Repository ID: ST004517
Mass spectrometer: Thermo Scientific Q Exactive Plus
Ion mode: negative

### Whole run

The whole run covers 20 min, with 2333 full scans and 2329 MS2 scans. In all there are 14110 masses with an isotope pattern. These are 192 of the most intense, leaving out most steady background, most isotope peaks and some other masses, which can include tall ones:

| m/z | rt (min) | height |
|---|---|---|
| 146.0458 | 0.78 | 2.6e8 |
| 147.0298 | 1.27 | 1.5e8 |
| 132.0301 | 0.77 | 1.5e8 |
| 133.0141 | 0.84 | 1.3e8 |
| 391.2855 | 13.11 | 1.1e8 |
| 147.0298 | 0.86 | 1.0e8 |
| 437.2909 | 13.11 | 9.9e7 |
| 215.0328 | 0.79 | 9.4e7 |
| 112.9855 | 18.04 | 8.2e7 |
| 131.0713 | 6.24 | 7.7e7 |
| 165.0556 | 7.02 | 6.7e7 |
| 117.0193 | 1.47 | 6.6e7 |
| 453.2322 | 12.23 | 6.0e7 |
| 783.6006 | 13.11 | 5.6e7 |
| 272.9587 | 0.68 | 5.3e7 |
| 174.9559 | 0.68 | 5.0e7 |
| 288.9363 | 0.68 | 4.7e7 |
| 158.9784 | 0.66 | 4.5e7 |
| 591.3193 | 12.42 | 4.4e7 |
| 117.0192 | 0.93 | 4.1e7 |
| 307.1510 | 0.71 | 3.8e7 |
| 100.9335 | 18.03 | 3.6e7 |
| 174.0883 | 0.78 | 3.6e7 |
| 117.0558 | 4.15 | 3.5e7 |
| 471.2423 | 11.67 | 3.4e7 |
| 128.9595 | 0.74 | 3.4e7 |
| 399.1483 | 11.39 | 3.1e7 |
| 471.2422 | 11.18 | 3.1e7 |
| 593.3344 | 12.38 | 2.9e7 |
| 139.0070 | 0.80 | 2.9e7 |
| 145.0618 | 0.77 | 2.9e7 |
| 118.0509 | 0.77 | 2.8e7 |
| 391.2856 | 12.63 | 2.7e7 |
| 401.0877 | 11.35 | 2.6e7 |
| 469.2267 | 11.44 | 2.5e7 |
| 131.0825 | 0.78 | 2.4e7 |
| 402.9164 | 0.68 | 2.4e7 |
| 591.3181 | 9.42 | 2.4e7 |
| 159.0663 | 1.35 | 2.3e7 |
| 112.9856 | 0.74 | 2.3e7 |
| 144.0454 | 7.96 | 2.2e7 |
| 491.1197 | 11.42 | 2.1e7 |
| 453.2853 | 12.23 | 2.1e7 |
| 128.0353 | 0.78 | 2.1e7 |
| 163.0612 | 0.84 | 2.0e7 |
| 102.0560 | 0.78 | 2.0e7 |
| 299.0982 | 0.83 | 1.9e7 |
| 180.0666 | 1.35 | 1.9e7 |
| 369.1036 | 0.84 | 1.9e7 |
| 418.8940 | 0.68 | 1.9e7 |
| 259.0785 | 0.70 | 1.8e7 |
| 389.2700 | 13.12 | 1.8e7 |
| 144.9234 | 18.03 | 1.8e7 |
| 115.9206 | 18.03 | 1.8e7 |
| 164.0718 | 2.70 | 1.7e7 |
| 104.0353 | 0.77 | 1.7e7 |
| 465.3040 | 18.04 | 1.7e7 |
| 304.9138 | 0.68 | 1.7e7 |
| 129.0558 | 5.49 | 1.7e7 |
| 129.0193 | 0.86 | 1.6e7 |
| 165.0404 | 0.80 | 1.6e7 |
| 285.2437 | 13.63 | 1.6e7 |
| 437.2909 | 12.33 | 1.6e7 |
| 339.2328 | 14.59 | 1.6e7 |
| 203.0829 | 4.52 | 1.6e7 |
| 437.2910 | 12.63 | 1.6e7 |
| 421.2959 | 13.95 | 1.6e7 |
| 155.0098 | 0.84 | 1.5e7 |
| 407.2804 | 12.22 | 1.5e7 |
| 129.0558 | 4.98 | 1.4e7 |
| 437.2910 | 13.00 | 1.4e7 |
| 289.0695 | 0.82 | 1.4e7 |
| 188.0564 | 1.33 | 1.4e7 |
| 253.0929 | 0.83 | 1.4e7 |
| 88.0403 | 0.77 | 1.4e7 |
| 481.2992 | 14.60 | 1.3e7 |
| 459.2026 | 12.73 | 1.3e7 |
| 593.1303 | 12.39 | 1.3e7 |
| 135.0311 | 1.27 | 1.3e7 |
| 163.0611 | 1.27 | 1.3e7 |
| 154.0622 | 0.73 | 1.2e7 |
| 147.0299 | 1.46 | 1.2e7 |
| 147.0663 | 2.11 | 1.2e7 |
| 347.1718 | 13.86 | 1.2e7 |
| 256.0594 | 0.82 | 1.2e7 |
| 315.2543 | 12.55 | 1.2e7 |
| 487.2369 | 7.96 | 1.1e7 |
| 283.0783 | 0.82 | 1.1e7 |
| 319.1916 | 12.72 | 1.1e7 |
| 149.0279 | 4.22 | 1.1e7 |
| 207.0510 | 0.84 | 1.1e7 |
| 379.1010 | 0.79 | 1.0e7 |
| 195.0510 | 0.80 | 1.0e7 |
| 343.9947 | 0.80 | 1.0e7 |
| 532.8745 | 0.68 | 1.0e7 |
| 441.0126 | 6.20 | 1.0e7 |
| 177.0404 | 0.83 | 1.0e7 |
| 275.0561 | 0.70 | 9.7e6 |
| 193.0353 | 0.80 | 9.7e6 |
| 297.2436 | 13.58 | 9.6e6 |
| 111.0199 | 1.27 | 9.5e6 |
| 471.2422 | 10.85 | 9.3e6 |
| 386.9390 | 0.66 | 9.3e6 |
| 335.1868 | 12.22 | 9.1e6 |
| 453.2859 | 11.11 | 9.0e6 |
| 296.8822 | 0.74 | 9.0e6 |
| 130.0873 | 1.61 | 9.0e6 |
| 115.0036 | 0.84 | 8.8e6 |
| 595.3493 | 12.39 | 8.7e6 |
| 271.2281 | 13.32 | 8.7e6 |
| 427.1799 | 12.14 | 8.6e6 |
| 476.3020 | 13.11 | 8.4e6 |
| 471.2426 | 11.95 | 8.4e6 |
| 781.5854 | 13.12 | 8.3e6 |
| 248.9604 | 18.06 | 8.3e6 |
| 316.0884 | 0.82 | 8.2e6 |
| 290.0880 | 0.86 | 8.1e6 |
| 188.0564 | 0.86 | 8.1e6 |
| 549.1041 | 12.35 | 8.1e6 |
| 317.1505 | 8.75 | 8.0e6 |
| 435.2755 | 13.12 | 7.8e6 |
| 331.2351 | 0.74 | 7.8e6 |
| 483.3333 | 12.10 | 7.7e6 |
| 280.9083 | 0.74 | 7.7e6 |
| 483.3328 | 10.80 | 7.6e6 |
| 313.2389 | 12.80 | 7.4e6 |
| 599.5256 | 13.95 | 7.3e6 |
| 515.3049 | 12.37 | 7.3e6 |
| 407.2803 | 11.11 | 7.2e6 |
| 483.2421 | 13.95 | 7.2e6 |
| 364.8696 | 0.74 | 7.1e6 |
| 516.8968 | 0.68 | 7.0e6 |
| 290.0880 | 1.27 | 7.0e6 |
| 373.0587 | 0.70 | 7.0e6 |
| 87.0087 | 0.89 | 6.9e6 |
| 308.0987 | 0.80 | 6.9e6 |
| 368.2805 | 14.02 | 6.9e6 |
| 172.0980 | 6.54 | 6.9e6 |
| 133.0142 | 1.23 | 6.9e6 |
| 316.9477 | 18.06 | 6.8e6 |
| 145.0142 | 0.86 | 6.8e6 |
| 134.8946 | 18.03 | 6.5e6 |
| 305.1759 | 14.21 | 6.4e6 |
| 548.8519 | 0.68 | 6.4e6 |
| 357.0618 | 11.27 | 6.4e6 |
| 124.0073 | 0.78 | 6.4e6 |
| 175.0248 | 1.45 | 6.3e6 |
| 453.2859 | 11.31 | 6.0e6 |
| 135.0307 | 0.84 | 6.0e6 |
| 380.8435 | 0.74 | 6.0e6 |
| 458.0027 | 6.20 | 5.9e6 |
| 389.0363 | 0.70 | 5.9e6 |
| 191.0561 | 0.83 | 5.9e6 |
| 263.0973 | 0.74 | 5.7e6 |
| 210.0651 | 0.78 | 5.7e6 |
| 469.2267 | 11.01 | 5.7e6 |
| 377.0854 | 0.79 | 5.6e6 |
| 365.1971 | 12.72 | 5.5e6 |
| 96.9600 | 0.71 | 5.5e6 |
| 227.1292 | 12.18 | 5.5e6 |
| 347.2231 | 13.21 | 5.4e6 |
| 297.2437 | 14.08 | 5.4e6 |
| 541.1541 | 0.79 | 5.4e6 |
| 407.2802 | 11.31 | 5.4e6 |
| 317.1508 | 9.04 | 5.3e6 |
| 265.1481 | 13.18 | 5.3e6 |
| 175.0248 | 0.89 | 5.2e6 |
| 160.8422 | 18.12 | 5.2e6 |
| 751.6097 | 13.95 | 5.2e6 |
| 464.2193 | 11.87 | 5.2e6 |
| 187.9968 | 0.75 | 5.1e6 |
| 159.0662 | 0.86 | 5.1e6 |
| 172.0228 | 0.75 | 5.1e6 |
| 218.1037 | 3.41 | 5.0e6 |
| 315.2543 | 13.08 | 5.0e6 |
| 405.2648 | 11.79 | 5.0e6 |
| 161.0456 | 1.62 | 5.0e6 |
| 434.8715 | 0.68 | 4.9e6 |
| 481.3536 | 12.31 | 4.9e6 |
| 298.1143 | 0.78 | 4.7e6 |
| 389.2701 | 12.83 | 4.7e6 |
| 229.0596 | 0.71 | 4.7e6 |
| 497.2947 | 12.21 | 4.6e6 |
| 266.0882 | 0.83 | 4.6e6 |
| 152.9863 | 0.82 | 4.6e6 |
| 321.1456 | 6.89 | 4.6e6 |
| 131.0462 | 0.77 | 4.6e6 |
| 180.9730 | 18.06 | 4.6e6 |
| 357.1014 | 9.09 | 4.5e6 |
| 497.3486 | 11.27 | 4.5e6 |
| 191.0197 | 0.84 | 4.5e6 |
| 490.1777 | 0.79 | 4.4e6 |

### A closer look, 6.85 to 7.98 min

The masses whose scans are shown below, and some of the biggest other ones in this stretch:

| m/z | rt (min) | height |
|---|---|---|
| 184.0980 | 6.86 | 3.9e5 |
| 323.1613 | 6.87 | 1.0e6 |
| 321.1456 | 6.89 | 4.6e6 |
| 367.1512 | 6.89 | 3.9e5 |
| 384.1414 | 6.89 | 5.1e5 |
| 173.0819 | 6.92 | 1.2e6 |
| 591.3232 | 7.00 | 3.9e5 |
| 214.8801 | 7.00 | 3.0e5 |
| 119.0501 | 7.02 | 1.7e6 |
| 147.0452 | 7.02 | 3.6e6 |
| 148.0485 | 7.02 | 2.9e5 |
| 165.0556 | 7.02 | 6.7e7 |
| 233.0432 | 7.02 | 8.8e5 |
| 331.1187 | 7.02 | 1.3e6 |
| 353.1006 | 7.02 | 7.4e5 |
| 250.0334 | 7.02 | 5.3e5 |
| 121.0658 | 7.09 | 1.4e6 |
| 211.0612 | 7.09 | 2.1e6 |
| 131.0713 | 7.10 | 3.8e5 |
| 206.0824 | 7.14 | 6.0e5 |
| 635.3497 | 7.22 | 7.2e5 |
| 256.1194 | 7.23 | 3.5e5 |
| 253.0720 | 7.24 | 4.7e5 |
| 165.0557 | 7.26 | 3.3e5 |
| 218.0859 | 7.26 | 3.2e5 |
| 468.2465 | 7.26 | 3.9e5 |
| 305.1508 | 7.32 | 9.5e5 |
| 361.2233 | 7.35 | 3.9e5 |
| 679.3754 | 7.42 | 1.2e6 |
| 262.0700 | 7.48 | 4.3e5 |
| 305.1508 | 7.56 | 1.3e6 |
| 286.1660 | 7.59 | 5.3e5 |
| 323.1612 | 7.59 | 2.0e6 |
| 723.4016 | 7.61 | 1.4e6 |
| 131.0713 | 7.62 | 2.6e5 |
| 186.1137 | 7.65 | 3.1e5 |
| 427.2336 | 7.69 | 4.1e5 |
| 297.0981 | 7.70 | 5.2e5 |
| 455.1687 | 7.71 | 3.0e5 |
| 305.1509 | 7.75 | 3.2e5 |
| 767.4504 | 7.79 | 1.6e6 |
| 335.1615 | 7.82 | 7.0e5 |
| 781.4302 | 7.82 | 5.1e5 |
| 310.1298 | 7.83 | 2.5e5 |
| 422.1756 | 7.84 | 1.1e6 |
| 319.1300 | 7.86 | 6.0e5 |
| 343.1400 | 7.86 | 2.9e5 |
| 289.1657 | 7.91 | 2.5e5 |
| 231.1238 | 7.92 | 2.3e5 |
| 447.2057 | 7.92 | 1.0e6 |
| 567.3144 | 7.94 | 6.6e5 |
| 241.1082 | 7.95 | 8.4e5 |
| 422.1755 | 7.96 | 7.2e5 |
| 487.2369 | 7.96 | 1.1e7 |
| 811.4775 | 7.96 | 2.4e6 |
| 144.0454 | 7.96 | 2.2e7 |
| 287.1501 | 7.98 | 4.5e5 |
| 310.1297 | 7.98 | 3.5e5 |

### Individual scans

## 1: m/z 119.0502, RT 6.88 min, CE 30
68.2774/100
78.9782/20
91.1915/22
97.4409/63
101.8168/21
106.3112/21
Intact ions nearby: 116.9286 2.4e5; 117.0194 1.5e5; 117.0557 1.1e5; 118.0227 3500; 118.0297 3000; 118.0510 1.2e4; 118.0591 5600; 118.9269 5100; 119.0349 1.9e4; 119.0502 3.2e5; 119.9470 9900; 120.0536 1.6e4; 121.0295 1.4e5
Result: Best ion formula, uncertain: C8H7O-. This scan alone may not settle the call. Some main peaks are unassigned, so the spectrum may be mixed.

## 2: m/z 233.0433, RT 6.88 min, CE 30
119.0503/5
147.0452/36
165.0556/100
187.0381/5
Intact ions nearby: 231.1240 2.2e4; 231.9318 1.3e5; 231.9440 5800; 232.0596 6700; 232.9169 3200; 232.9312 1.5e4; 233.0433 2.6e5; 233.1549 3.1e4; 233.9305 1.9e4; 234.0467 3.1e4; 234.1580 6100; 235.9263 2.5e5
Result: Likely formula C10H12O5 ([M+Na-2H]-, ion C10H10NaO5-). Another ion of the same compound would help confirm this. Estimated probability 0.71.
Annotated peaks:
- 119.0503 C8H7O- (loss of C2H3NaO4)
- 147.0452 C9H7O2- (loss of CH3NaO3)
- 165.0556 C9H9O3- (loss of CHNaO2)
- 187.0381 C9H8NaO3- (loss of CH2O2)

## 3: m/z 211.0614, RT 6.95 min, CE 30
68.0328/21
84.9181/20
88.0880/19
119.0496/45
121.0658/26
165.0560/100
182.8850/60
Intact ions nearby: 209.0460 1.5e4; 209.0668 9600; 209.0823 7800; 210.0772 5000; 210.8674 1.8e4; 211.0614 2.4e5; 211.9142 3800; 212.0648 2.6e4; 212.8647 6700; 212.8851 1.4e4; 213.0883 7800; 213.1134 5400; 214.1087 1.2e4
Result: Composition C10H11O5-; not identified further. Estimated probability 1.00.
Annotated peaks:
- 119.0496 C8H7O- (loss of C2H4O4)
- 121.0658 C8H9O- (loss of C2H2O4)
- 165.0560 C9H9O3- (loss of CH2O2)

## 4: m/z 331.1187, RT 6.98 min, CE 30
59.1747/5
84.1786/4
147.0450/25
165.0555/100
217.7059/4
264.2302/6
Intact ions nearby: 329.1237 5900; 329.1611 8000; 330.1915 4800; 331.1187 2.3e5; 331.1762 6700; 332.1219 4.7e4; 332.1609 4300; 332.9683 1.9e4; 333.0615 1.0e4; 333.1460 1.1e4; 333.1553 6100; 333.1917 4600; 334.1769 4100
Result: Composition C18H19O6-; not identified further. Estimated probability 0.97.
Annotated peaks:
- 147.0450 C9H7O2- (loss of C9H12O4)
- 165.0555 C9H9O3- (loss of C9H10O3)

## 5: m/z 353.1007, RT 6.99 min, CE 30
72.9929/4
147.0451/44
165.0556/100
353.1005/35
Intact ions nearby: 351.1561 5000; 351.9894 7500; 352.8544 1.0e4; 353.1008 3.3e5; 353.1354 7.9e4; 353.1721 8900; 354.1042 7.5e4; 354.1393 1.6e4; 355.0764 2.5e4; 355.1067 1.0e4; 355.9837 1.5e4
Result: Composition C18H18NaO6-; not identified further. Another ion of the same compound would help confirm this. Estimated probability 0.98.
Annotated peaks:
- 72.9929 C2HO3-
- 147.0451 C9H7O2-
- 165.0556 C9H9O3- (loss of C9H9NaO3)
- 353.1005 precursor

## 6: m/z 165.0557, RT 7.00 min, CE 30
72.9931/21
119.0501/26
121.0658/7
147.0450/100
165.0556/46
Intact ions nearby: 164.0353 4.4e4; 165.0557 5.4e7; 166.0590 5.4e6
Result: 3-phenyllactic acid, C9H10O3, [M-H]-, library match (level 2). SMILES C(O)(Cc1ccccc1)C(=O)O. (Phenylpropanoids and polyketides / Phenylpropanoic acids).
Annotated peaks:
- 72.9931 C2HO3- (loss of C7H8)
- 119.0501 C8H7O- (loss of CH2O2)
- 147.0450 C9H7O2- (loss of H2O)
- 165.0556 precursor

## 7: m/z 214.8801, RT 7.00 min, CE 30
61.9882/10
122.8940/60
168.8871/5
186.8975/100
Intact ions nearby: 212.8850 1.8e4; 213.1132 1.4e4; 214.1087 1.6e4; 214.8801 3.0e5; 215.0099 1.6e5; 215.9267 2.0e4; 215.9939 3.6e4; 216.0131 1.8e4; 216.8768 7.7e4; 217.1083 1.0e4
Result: Reads as inorganic or metal-containing ion. Estimated probability 0.80.

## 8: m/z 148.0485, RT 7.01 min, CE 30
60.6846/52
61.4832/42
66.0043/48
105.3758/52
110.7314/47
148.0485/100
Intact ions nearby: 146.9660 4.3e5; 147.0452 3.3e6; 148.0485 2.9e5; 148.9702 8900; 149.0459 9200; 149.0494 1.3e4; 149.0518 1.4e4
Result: Best ion formula, uncertain: C9H7O2-. What was isolated is the M+1 isotope of that ion.

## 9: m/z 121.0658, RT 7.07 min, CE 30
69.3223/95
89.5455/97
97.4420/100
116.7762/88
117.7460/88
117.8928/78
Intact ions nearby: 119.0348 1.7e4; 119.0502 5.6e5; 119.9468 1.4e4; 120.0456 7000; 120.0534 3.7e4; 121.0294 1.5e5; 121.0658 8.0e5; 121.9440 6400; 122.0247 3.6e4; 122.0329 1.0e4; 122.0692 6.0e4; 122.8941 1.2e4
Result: Comes out with scan 3, which has this ion among its fragments, so it may be a piece broken off in the ion source. Without that clue: Composition C8H9O-; not identified further. Possibly formed in the source. Some main peaks are unassigned, so the spectrum may be mixed.

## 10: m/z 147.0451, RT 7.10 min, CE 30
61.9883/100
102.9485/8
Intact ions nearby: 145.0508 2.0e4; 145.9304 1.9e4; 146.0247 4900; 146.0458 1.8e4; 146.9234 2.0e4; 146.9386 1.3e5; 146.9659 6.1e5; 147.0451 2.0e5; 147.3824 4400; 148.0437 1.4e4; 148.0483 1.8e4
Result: Appears at about the same time as scan 6, whose fragments include this mass, so it may be a piece formed before the scan. Without that clue: Best ion formula, uncertain: C9H7O2-. This scan alone may not settle the call. Some main peaks are unassigned, so the spectrum may be mixed. The spectrum may be mixed.

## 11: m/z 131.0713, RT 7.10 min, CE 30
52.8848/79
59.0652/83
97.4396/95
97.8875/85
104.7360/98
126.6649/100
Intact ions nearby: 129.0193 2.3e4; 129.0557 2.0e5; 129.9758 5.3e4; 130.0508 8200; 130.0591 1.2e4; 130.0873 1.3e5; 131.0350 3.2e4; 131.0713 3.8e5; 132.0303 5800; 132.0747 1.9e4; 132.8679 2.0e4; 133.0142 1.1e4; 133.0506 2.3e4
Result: Composition C6H11O3-; not identified further. This scan alone may not settle the call. Some main peaks are unassigned, so the spectrum may be mixed.

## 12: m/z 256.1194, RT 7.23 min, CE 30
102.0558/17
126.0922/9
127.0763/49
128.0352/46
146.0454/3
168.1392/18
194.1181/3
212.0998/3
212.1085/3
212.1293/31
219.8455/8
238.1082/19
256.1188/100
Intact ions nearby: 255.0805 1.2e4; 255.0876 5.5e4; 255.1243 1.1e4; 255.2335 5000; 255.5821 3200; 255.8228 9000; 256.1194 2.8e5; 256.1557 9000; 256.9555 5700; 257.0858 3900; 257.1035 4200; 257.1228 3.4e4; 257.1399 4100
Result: [M-H]- of C12H19NO5; best candidate, uncertain: 2-(cyclohexanecarbonylamino)pentanedioic acid, O=C(O)CCC(NC(=O)C1CCCCC1)C(=O)O. Estimated probability 0.58. Likely class: Carboxylic acids and derivatives.
Annotated peaks:
- 102.0558 C4H8NO2- (loss of C8H10O3)
- 126.0922 C7H12NO- (loss of C5H6O4)
- 127.0763 C7H11O2- (loss of C5H7NO3)
- 128.0352 C5H6NO3- (loss of C7H12O2)
- 146.0454 C5H8NO4- (loss of C7H10O)
- 168.1392 C10H18NO- (loss of C2O4)
- 194.1181 C11H16NO2- (loss of CH2O3)
- 212.1293 C11H18NO3- (loss of CO2)
- 238.1082 C12H16NO4- (loss of H2O)
- 256.1188 precursor
Ranked candidates for C12H19NO5 [M-H]-:
- 2-(cyclohexanecarbonylamino)pentanedioic acid, O=C(O)CCC(NC(=O)C1CCCCC1)C(=O)O (0.58)
- 2-[[(E)-hept-2-enoyl]amino]pentanedioic acid, CCCCC=CC(=O)NC(CCC(=O)O)C(=O)O (0.20)
- 2-(2-methylhex-2-enoylamino)pentanedioic acid, CCCC=C(C)C(=O)NC(CCC(=O)O)C(=O)O (0.05)
- other (0.17)

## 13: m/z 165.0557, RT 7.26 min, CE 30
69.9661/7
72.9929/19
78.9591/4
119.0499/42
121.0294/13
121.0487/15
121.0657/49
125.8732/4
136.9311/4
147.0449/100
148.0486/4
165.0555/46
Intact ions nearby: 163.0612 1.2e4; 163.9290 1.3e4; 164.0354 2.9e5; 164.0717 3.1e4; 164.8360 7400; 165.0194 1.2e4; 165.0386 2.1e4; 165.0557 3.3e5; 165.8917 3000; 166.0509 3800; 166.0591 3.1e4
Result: Composition C9H9O3-; not identified further. Estimated probability 1.00. Likely class: Phenylpropanoic acids.
Annotated peaks:
- 72.9929 C2HO3- (loss of C7H8)
- 119.0499 C8H7O- (loss of CH2O2)
- 121.0294 C7H5O2- (loss of C2H4O)
- 121.0657 C8H9O- (loss of CO2)
- 147.0449 C9H7O2- (loss of H2O)
- 165.0555 precursor

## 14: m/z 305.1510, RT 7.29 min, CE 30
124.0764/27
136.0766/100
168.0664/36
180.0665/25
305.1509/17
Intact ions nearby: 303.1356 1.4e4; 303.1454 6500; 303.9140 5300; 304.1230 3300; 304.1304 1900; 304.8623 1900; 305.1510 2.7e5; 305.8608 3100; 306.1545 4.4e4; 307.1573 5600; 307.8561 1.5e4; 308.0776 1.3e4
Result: Composition C16H21N2O4-; not identified further. Estimated probability 0.91.
Annotated peaks:
- 124.0764 C7H10NO- (loss of C9H11NO3)
- 136.0766 C8H10NO- (loss of C8H11NO3)
- 168.0664 C8H10NO3- (loss of C8H11NO)
- 180.0665 C9H10NO3- (loss of C7H11NO)
- 305.1509 precursor

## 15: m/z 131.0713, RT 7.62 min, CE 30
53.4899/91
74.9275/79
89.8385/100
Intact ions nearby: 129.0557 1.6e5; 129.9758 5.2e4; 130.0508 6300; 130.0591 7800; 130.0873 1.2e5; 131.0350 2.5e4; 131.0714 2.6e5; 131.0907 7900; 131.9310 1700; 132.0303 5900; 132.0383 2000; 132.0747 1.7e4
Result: Composition C6H11O3-; not identified further. This scan alone may not settle the call. Some main peaks are unassigned, so the spectrum may be mixed.

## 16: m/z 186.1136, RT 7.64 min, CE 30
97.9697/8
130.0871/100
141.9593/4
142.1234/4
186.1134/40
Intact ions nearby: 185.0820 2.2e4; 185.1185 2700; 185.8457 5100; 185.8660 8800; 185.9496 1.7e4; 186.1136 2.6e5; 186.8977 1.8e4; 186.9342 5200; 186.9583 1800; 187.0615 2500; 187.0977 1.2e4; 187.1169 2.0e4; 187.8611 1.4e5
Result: Likely formula C9H17NO3 ([M-H]-, ion C9H16NO3-). Estimated probability 0.93. Likely class: Carboxylic acids and derivatives. This scan alone may not settle the call.
Annotated peaks:
- 130.0871 C6H12NO2- (loss of C3H4O)
- 142.1234 C8H16NO- (loss of CO2)
- 186.1134 precursor

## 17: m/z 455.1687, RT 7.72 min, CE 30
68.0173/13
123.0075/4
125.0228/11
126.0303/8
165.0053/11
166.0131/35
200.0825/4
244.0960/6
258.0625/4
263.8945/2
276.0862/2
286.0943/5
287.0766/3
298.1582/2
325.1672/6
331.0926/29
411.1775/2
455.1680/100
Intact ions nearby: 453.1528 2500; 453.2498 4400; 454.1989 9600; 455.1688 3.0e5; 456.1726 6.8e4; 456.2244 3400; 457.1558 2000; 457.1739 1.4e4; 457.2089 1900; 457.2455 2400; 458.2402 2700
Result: No formula scored well. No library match.

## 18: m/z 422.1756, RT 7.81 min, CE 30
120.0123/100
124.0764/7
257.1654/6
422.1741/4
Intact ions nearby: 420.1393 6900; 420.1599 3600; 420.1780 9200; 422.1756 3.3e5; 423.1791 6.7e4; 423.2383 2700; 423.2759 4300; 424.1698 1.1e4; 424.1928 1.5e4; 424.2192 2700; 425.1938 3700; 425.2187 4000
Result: Likely formula C20H29N3O5S ([M-H]-, ion C20H28N3O5S-). Estimated probability 0.85.
Annotated peaks:
- 120.0123 C3H6NO2S-
- 124.0764 C7H10NO-
- 257.1654 C16H21N2O- (loss of C4H7NO4S)
- 422.1741 precursor

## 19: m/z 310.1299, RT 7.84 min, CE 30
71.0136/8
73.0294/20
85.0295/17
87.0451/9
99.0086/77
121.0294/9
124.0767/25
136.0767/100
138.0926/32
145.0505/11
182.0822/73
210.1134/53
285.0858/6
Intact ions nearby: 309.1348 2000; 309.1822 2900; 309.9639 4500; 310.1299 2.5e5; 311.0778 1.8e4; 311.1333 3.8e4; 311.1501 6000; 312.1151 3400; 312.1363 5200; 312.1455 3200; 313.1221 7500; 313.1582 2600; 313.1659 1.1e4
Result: Likely formula C15H21NO6 ([M-H]-, ion C15H20NO6-). Estimated probability 0.87.
Annotated peaks:
- 71.0136 C3H3O2-
- 73.0294 C3H5O2-
- 85.0295 C4H5O2-
- 87.0451 C4H7O2-
- 99.0086 C4H3O3-
- 121.0294 C7H5O2- (loss of C8H15NO4)
- 124.0767 C7H10NO- (loss of C8H10O5)
- 136.0767 C8H10NO- (loss of C7H10O5)
- 138.0926 C8H12NO- (loss of C7H8O5)
- 145.0505 C6H9O4- (loss of C9H11NO2)
- 182.0822 C9H12NO3- (loss of C6H8O3)
- 210.1134 C11H16NO3- (loss of C4H4O3)

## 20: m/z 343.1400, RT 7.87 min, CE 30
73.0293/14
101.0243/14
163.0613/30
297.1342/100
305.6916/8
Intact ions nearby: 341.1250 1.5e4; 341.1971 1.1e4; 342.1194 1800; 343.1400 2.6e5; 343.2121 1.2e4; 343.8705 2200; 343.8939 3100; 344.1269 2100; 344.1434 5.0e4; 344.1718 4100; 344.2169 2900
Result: Composition C16H23O8-; not identified further. Estimated probability 0.99.
Annotated peaks:
- 73.0293 C3H5O2-
- 101.0243 C4H5O3-
- 163.0613 C6H11O5- (loss of C10H12O3)
- 297.1342 C15H21O6- (loss of CH2O2)

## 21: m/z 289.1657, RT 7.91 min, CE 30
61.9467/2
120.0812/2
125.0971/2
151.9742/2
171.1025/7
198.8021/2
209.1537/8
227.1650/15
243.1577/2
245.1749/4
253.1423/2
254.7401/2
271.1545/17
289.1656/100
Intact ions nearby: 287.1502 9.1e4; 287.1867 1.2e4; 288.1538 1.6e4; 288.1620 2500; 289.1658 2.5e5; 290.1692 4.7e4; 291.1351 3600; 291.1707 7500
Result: Composition C14H25O6-; not identified further. Estimated probability 1.00. Likely class: Fatty Acyls.
Annotated peaks:
- 125.0971 C8H13O- (loss of C6H12O5)
- 171.1025 C9H15O3- (loss of C5H10O3)
- 209.1537 C13H21O2- (loss of CH4O4)
- 227.1650 C13H23O3- (loss of CH2O3)
- 245.1749 C13H25O4- (loss of CO2)
- 271.1545 C14H23O5- (loss of H2O)
- 289.1656 precursor

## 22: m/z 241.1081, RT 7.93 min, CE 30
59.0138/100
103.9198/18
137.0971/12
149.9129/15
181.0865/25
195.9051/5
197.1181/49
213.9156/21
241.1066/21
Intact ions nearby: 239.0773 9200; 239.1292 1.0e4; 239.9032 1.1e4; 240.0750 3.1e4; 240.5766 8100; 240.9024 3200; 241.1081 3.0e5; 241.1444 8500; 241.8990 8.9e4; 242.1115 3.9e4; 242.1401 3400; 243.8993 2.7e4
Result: Composition C12H17O5-; not identified further. Estimated probability 1.00.
Annotated peaks:
- 59.0138 C2H3O2- (loss of C10H14O3)
- 137.0971 C9H13O- (loss of C3H4O4)
- 181.0865 C10H13O3- (loss of C2H4O2)
- 197.1181 C11H17O3- (loss of CO2)
- 241.1066 precursor

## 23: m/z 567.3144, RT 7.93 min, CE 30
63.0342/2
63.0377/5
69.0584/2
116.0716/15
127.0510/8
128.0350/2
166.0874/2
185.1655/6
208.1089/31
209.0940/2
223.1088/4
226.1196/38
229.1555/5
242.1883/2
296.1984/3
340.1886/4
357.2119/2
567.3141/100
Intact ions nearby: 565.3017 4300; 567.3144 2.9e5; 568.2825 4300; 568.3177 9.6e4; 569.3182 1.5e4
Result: Likely formula C26H44N6O8 ([M-H]-, ion C26H43N6O8-). Estimated probability 0.96. Likely class: Polypeptides.
Annotated peaks:
- 116.0716 C5H10NO2-
- 127.0510 C5H7N2O2-
- 128.0350 C5H6NO3-
- 166.0874 C9H12NO2-
- 185.1655 C10H21N2O-
- 208.1089 C10H14N3O2-
- 223.1088 C11H15N2O3-
- 226.1196 C10H16N3O3-
- 229.1555 C11H21N2O3-
- 296.1984 C15H26N3O3-
- 567.3141 precursor

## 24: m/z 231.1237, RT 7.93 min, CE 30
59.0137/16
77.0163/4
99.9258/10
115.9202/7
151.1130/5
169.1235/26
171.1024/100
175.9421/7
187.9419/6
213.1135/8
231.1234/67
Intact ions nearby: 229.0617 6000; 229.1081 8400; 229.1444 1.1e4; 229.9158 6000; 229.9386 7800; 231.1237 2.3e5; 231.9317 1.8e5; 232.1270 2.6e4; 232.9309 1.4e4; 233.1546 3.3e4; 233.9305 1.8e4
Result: Composition C11H19O5-; not identified further. Estimated probability 1.00. Likely class: Hydroxy acids and derivatives.
Annotated peaks:
- 59.0137 C2H3O2- (loss of C9H16O3)
- 151.1130 C10H15O- (loss of CH4O4)
- 169.1235 C10H17O2- (loss of CH2O3)
- 171.1024 C9H15O3- (loss of C2H4O2)
- 213.1135 C11H17O4- (loss of H2O)
- 231.1234 precursor

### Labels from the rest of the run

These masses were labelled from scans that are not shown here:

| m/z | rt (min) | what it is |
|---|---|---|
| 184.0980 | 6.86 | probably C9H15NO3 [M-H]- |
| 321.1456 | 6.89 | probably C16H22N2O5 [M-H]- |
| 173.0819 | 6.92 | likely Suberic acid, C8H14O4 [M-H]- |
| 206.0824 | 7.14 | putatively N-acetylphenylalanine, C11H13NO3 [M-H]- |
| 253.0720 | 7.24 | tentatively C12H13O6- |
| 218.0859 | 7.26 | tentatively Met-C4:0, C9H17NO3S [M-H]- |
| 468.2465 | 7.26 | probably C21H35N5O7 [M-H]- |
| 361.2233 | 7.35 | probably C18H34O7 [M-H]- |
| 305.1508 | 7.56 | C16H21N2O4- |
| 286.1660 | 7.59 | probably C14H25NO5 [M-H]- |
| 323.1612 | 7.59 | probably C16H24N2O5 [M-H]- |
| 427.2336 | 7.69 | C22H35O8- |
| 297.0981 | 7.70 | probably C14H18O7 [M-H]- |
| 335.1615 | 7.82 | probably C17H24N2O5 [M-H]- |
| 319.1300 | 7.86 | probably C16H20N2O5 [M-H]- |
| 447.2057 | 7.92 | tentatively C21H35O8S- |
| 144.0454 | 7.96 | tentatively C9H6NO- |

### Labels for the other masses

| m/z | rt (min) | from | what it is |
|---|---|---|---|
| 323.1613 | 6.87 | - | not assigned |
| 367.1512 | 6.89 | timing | probably [M+HCOO]- of the molecule that gives 321.1456 (C16H22N2O5) |
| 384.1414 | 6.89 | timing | probably [M+NO3]- of the molecule that gives 321.1456 (C16H22N2O5) |
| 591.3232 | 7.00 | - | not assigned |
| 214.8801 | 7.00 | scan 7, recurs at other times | probably an inorganic or metal-containing ion (perhaps background, or a peak's tail) |
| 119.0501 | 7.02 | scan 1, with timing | C8H7O-, probably an in-source fragment of the molecule that gives 165.0556 (putatively 3-phenyllactic acid) |
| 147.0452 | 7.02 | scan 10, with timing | C9H7O2-, probably an in-source fragment of the molecule that gives 165.0556 (putatively 3-phenyllactic acid) |
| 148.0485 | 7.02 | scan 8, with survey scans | probably an isotope peak of 147.0452 |
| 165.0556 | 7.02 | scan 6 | putatively 3-phenyllactic acid, C9H10O3 [M-H]- |
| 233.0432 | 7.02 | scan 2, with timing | probably [M-H+HCOONa]- of the molecule that gives 165.0556 (putatively 3-phenyllactic acid) |
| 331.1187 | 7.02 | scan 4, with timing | probably [2M-H]- of the molecule that gives 165.0556 (putatively 3-phenyllactic acid) |
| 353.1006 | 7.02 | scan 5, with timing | probably [2M+Na-2H]- of the molecule that gives 165.0556 (putatively 3-phenyllactic acid) |
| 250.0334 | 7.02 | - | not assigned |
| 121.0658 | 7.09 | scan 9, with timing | C8H9O-, probably an in-source fragment of the molecule that gives 211.0612 (C10H11O5-) |
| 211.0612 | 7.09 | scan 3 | C10H11O5- |
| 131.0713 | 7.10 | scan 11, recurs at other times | probably C6H11O3- (the spectrum may be mixed) (perhaps background, or a peak's tail) |
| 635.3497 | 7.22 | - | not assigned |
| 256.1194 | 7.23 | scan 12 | tentatively 2-(cyclohexanecarbonylamino)pentanedioic acid, C12H19NO5 [M-H]- |
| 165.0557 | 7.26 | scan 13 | C9H9O3- |
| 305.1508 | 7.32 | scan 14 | C16H21N2O4- |
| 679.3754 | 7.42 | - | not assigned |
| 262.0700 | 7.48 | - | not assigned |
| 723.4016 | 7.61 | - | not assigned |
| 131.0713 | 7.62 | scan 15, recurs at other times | probably C6H11O3- (the spectrum may be mixed) (perhaps background, or a peak's tail) |
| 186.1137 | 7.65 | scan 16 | probably C9H17NO3 [M-H]- |
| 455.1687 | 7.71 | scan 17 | not assigned |
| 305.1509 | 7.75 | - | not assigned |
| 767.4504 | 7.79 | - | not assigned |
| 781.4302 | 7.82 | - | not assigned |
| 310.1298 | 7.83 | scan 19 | probably C15H21NO6 [M-H]- |
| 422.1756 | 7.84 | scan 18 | probably C20H29N3O5S [M-H]- |
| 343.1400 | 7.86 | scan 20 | C16H23O8- |
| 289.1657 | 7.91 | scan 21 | C14H25O6- |
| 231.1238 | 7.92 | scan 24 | C11H19O5- |
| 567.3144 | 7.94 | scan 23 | probably C26H44N6O8 [M-H]- |
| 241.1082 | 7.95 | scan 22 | C12H17O5- |
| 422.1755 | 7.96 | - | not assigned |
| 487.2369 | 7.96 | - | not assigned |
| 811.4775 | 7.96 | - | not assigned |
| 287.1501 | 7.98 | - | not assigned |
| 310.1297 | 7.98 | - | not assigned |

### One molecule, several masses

- At 6.89 min, 3 masses probably come from one molecule, C16H22N2O5: 321.1456 [M-H]-, 367.1512 [M+HCOO]- and 384.1414 [M+NO3]-.
- At 7.02 min, 6 masses probably come from one molecule, putatively 3-phenyllactic acid (C9H10O3): 165.0556 [M-H]-, 233.0432 [M-H+HCOONa]-, 331.1187 [2M-H]-, 353.1006 [2M+Na-2H]-, 119.0501 fragment and 147.0452 fragment.